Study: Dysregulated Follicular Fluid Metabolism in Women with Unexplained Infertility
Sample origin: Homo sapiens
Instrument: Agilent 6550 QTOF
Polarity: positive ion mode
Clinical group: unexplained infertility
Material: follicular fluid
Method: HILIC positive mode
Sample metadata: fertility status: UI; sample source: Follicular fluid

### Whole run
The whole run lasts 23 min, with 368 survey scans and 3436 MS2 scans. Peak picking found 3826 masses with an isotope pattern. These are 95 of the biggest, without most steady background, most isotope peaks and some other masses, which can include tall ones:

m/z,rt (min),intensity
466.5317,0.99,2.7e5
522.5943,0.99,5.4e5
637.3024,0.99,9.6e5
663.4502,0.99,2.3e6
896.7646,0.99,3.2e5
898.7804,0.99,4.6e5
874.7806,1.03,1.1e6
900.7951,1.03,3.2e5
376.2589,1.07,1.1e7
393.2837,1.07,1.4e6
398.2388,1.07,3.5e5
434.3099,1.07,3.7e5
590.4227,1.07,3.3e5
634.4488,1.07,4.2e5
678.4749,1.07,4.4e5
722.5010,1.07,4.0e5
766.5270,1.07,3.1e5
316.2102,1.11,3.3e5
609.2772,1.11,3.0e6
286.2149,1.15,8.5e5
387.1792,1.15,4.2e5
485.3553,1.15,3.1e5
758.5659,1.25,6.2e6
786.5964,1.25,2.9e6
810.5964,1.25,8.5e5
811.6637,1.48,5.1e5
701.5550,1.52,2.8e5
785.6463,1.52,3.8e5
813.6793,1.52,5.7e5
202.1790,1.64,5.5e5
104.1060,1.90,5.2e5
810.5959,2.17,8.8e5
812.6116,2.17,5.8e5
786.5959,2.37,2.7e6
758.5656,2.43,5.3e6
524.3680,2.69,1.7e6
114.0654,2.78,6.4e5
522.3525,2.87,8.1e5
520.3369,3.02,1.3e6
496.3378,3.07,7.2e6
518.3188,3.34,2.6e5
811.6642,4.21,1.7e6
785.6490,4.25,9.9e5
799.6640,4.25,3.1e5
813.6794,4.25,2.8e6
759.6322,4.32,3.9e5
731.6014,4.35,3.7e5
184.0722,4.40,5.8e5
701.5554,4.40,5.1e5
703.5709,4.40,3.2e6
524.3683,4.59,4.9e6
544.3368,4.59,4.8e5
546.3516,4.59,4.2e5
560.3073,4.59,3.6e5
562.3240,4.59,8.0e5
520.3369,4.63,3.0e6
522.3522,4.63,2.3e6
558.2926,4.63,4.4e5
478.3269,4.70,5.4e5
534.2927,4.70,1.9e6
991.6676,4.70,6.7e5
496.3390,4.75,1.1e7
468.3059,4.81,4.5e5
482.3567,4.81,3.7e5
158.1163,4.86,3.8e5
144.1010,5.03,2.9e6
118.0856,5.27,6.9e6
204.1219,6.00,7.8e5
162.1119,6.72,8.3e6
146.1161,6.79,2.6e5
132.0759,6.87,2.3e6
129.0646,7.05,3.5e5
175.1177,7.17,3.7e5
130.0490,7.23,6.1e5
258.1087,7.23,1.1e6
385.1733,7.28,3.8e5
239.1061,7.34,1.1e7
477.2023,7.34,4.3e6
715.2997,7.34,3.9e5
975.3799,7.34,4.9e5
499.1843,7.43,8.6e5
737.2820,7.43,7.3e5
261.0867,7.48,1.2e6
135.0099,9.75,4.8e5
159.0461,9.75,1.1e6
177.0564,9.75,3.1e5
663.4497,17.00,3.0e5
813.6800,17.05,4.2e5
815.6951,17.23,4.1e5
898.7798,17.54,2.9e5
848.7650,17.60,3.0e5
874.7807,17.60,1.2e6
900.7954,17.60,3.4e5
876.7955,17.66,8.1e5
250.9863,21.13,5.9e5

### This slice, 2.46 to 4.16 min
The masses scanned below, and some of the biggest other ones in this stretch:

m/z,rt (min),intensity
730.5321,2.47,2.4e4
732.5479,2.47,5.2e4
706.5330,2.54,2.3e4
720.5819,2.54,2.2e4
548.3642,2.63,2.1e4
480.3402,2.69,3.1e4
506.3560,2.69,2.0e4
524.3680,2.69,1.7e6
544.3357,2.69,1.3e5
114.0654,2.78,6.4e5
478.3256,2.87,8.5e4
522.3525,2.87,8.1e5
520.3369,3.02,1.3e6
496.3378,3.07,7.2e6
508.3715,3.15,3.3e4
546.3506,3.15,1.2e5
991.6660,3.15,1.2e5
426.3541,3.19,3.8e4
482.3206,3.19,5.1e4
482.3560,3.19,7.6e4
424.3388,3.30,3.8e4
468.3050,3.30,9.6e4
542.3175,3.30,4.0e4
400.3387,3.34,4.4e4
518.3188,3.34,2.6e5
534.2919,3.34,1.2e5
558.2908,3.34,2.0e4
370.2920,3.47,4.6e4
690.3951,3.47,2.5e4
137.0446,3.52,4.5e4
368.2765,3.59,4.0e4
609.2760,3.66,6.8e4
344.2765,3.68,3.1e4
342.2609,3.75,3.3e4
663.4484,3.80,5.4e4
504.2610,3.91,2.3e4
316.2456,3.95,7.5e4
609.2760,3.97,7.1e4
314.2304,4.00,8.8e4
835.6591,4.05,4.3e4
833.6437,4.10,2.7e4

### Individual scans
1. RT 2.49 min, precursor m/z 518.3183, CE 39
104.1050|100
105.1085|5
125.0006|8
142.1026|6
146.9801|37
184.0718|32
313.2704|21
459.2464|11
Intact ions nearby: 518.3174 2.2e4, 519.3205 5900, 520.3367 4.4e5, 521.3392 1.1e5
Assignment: Probably LPC 16:0, C24H50NO7P, as [M+Na]+. Another ion of the same compound would help confirm this. Confidence 0.72.

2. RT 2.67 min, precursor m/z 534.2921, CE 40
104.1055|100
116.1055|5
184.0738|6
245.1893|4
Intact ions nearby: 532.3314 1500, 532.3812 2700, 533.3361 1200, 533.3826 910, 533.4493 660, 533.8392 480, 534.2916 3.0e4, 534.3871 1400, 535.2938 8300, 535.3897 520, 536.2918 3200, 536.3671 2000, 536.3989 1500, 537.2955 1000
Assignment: Comes out with scan 1, and the two masses fit one molecule, C24H50NO7P, as [M+Na]+ there and [M+K]+ here. Probably LPC 16:0, C24H50NO7P, as [M+K]+. Another ion of the same compound would help confirm this. Confidence 0.71.

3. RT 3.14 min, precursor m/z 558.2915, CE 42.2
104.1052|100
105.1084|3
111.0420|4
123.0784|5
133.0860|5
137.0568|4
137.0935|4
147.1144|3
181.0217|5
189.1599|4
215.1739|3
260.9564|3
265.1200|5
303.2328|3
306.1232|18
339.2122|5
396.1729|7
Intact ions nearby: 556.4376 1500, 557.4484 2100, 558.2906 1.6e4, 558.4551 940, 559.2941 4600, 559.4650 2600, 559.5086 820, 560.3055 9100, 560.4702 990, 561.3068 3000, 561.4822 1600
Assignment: Tentatively the lipid LPC 18:2 (C26H50NO7P, [M+K]+). Another ion of the same compound would help confirm this. Confidence 0.67.

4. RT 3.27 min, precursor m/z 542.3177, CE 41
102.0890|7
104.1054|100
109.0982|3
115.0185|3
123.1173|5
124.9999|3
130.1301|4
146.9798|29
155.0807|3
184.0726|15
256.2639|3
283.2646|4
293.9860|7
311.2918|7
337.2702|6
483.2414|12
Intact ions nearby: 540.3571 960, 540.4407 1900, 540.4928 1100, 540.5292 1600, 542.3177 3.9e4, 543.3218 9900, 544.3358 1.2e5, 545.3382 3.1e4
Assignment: Elutes with scan 3, and together they fit one molecule, C26H50NO7P, as [M+K]+ there and [M+Na]+ here. Peaks explained: 311.2918 C20H39O2+, 146.9798 C2H5NaO4P+, 104.1054 C5H14NO+. Probably LPC 18:2, C26H50NO7P, as [M+Na]+. Confidence 0.77.

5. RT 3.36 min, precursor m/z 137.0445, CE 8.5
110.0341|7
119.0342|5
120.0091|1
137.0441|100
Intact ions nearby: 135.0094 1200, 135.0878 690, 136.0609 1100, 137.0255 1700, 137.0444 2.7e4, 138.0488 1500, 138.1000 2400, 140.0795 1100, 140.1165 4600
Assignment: Losses from the precursor: H2O to 119.0342, HCN to 110.0341. Fragment formulas: 119.0342 C5H3N4+, 110.0341 C4H4N3O+. [M+H]+ of C5H4N4O; probably Allopurinol, Oc1ncnc2n[nH]cc12 or a near isomer. Confidence 0.81. Class: Pyrazolopyrimidines.
Structure candidates for C5H4N4O [M+H]+, most likely first: Allopurinol, Oc1ncnc2n[nH]cc12 (48%); Hypoxanthine, Oc1ncnc2nc[nH]c12 (4%); none of these (48%)

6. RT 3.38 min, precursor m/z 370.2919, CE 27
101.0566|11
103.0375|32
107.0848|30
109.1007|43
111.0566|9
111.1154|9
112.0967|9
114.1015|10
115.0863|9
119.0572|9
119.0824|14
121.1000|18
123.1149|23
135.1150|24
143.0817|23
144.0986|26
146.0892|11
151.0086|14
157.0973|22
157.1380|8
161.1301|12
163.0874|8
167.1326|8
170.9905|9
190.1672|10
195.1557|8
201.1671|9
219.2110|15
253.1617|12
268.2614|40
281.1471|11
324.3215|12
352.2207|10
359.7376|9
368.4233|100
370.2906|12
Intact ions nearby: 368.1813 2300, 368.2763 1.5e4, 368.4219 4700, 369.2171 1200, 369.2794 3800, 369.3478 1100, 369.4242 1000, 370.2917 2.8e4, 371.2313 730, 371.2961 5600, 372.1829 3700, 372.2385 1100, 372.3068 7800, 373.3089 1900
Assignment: Assigned product ions: 268.2614 C17H34NO+, 135.1150 C10H15+, 123.1149 C9H15+, 109.1007 C8H13+, 107.0848 C8H11+, 103.0375 C4H7O3+. Ion formula probably C21H40NO4+.

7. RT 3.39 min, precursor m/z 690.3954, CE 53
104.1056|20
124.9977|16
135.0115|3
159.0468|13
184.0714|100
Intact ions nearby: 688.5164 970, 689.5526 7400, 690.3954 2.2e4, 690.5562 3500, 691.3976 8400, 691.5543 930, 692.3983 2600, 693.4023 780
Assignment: Probably PC 26:4;O3, C34H60NO11P, as [M+H]+. Confidence 0.80.

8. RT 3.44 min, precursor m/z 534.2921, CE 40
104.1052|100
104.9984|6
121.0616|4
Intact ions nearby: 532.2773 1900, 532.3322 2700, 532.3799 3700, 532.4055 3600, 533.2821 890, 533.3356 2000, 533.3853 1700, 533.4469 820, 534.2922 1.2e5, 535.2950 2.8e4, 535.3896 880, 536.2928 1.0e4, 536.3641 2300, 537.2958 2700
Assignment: This mass peaks at the same time as that of scan 1, and together they fit one molecule, C24H50NO7P, as [M+Na]+ there and [M+K]+ here. Probably LPC 16:0, C24H50NO7P, as [M+K]+. Another ion of the same compound would help confirm this. Confidence 0.72.

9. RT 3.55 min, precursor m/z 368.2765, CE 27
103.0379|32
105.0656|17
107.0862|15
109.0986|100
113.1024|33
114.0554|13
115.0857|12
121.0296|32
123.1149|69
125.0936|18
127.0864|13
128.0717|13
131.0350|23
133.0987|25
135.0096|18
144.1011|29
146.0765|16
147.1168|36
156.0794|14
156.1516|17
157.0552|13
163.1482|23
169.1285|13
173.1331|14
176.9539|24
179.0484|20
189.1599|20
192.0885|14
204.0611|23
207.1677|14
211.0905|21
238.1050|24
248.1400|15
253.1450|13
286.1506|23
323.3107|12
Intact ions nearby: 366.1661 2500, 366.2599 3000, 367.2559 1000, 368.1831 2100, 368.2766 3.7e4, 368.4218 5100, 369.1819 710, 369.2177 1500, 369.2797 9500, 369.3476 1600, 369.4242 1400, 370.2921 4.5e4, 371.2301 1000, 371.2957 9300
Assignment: Ion formula probably C21H38NO4+. A better scan would help confirm this.

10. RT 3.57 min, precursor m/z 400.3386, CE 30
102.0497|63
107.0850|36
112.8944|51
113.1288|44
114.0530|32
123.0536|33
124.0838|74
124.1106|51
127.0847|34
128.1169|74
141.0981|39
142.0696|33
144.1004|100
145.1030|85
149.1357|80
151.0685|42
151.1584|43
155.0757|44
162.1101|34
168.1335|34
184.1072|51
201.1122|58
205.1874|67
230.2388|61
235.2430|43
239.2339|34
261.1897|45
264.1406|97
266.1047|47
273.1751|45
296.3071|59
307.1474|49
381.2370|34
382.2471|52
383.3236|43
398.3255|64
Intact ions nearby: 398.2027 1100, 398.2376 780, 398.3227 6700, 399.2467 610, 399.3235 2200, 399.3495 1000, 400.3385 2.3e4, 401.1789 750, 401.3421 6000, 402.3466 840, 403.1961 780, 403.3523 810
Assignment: Ion formula probably C23H46NO4+. Much of the strong signal is not assigned to this ion.

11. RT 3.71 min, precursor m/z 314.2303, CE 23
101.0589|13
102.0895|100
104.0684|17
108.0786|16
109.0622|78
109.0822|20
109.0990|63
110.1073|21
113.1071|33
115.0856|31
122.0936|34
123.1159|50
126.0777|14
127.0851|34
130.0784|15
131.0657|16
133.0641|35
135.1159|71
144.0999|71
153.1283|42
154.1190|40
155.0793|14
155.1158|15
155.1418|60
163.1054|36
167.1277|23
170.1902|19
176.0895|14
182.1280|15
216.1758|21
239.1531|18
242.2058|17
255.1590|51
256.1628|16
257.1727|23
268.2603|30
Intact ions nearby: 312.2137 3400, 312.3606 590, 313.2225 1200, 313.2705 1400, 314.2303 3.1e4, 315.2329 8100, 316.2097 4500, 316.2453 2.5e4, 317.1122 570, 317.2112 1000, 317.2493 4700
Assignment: Ion formula probably C17H32NO4+. A better scan would help confirm this.

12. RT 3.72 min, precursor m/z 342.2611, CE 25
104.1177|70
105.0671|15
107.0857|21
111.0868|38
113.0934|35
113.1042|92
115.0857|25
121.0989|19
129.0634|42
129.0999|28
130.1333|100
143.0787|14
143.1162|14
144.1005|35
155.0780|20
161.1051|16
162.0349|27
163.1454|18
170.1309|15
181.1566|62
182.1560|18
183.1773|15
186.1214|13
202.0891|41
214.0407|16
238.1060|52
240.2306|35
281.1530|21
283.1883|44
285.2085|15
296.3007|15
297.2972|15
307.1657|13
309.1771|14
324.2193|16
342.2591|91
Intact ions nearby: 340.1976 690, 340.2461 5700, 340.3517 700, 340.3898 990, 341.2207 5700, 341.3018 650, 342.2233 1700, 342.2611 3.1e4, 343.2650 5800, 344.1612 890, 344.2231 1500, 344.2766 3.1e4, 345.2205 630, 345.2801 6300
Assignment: Losses from the precursor: C3H9N to 283.1883. Assigned product ions: 283.1883 C16H27O4+, 240.2306 C15H30NO+, 181.1566 C12H21O+, 144.1005 C7H14NO2+. Ion formula probably C19H36NO4+.

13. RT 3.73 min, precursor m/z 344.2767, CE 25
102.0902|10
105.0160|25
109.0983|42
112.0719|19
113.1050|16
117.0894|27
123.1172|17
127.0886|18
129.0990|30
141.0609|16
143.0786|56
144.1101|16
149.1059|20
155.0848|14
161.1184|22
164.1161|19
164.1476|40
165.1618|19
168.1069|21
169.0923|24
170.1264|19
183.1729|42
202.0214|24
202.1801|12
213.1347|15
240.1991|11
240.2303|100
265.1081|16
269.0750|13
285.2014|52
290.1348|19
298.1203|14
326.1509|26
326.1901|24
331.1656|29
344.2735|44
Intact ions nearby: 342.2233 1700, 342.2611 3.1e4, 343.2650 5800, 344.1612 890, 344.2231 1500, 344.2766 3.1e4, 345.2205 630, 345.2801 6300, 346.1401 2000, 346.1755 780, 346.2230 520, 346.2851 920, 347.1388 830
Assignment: Ion formula probably C19H38NO4+. Much of the strong signal is not assigned to this ion.

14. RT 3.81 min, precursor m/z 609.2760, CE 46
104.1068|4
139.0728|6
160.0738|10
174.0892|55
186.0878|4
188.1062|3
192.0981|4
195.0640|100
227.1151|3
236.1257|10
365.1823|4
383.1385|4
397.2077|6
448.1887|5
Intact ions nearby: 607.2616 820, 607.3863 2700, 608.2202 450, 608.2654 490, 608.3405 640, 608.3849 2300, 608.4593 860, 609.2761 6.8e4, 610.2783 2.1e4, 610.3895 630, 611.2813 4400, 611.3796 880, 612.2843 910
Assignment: C33H40N2O9, [M+H]+: Reserpine or an isomer (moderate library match). c12cc(OC)ccc1c1c([nH]2)C2CC3C(CC(OC(=O)c4cc(OC)c(OC)c(OC)c4)C(OC)C3C(=O)OC)CN2CC1. Class: Alkaloids and derivatives > Yohimbine alkaloids.

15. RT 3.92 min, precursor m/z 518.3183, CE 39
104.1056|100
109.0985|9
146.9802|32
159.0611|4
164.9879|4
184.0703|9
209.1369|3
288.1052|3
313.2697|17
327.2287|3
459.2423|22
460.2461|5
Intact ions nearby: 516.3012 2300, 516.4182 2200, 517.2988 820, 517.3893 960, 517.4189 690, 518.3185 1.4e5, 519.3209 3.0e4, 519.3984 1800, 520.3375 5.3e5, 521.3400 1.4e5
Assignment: Lipid LPC 16:0 (C24H50NO7P, [M+Na]+); chains and positions are not fixed. Confidence 0.91.

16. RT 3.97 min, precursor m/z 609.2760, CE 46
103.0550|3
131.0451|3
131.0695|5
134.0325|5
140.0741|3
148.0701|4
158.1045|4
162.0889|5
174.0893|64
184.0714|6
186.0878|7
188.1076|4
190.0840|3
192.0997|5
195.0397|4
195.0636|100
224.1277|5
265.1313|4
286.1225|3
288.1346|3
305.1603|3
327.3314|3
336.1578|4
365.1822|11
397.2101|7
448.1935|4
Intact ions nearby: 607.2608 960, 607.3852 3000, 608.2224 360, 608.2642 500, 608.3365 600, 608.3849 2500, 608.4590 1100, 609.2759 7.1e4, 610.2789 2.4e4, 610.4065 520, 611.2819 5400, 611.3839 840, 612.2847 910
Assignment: [M+H]+ of C33H40N2O9. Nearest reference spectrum Reserpine, COC(=O)C1C2CC3c4[nH]c5cc(OC)ccc5c4CCN3CC2CC(OC(=O)c2cc(OC)c(OC)c(OC)c2)C1OC; the fit is partial, so an isomer is as likely. (Yohimbine alkaloids)

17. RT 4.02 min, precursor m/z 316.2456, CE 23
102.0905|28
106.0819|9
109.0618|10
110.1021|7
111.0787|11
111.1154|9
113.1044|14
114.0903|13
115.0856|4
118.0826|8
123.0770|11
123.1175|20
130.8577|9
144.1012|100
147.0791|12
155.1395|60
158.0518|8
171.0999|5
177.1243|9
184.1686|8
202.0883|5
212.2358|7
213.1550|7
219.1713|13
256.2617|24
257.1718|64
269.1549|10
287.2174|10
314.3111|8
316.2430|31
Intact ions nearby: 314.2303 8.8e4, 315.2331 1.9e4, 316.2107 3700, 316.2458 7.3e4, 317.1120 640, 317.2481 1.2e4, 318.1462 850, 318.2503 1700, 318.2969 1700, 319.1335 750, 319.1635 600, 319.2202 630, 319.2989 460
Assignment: Composition C17H34NO4+; not identified further. Confidence 0.97. Class: Fatty Acyls.

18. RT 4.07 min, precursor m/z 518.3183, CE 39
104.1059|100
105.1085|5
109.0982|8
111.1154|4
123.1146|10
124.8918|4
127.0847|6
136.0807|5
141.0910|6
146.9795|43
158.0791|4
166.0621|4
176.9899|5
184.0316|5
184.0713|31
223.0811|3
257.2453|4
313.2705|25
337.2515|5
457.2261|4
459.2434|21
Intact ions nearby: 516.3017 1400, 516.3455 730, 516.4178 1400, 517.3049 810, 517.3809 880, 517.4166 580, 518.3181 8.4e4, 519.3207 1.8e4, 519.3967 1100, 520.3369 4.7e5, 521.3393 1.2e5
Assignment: Fragment formulas: 313.2705 C19H37O3+, 146.9795 C2H5NaO4P+, 104.1059 C5H14NO+. Lipid LPC 16:0 (C24H50NO7P, [M+Na]+); chains and positions are not fixed. Confidence 0.91.

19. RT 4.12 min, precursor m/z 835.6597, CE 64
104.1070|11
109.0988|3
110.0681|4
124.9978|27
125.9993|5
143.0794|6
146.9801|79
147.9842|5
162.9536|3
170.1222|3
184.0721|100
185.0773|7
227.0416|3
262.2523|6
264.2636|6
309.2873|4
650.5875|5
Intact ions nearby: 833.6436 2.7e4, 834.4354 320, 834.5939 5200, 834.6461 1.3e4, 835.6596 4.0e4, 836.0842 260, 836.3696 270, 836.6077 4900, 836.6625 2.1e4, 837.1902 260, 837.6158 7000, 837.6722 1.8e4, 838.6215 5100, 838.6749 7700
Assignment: Composition C47H93N2NaO6P+; not identified further. Confidence 0.98. Class: Sphingolipids. Another ion of the same compound would help confirm this.

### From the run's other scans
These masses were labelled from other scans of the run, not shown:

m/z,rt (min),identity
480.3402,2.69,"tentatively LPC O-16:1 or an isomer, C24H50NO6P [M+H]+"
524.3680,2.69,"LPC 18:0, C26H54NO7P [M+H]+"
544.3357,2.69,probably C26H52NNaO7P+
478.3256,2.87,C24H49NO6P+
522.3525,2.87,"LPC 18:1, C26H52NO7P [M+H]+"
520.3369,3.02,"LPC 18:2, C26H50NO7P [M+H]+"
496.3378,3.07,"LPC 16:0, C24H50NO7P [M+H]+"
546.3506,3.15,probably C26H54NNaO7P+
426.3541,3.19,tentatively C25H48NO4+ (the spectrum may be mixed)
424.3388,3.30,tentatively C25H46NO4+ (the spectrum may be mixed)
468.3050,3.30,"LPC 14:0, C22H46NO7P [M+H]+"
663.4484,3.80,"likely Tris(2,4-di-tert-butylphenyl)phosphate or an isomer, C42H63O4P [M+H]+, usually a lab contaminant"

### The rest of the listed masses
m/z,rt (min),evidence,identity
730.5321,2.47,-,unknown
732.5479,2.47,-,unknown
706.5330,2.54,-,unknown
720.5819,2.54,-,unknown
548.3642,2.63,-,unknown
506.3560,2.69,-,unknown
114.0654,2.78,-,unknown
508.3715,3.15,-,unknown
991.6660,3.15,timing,probably [2M+H]+ of the molecule that gives 496.3378 (LPC 16:0)
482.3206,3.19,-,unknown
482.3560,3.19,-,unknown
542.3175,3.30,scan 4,"likely LPC 18:2, C26H50NO7P [M+Na]+"
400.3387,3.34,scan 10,tentatively C23H46NO4+ (the spectrum may be mixed)
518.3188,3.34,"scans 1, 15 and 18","likely LPC 16:0, C24H50NO7P [M+Na]+"
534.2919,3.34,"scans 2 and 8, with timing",probably [M+K]+ of the molecule that gives 518.3188 (likely LPC 16:0)
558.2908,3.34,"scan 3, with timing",probably [M+K]+ of the molecule that gives 542.3175 (likely LPC 18:2)
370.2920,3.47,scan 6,tentatively C21H40NO4+
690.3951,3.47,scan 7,"likely PC 26:4;O3, C34H60NO11P [M+H]+"
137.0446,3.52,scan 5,"likely Allopurinol or an isomer, C5H4N4O [M+H]+"
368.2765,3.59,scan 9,tentatively C21H38NO4+
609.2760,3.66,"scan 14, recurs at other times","tentatively Reserpine or an isomer, C33H40N2O9 [M+H]+, often an added standard (perhaps background, or a peak's tail)"
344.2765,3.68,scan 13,tentatively C19H38NO4+ (the spectrum may be mixed)
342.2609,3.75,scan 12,tentatively C19H36NO4+
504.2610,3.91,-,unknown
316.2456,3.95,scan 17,C17H34NO4+
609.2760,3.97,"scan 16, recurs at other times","tentatively Reserpine or an isomer, C33H40N2O9 [M+H]+, often an added standard (perhaps background, or a peak's tail)"
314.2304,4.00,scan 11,tentatively C17H32NO4+
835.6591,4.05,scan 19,probably C47H93N2NaO6P+
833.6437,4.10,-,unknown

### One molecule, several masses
- At 3.07 min, 2 masses probably come from one molecule, LPC 16:0 (C24H50NO7P): 496.3378 [M+H]+ and 991.6660 [2M+H]+.
- At 3.30 min, 2 masses probably come from one molecule, likely LPC 18:2 (C26H50NO7P): 542.3175 [M+Na]+ and 558.2908 [M+K]+.
- At 3.34 min, 2 masses probably come from one molecule, likely LPC 16:0 (C24H50NO7P): 518.3188 [M+Na]+ and 534.2919 [M+K]+.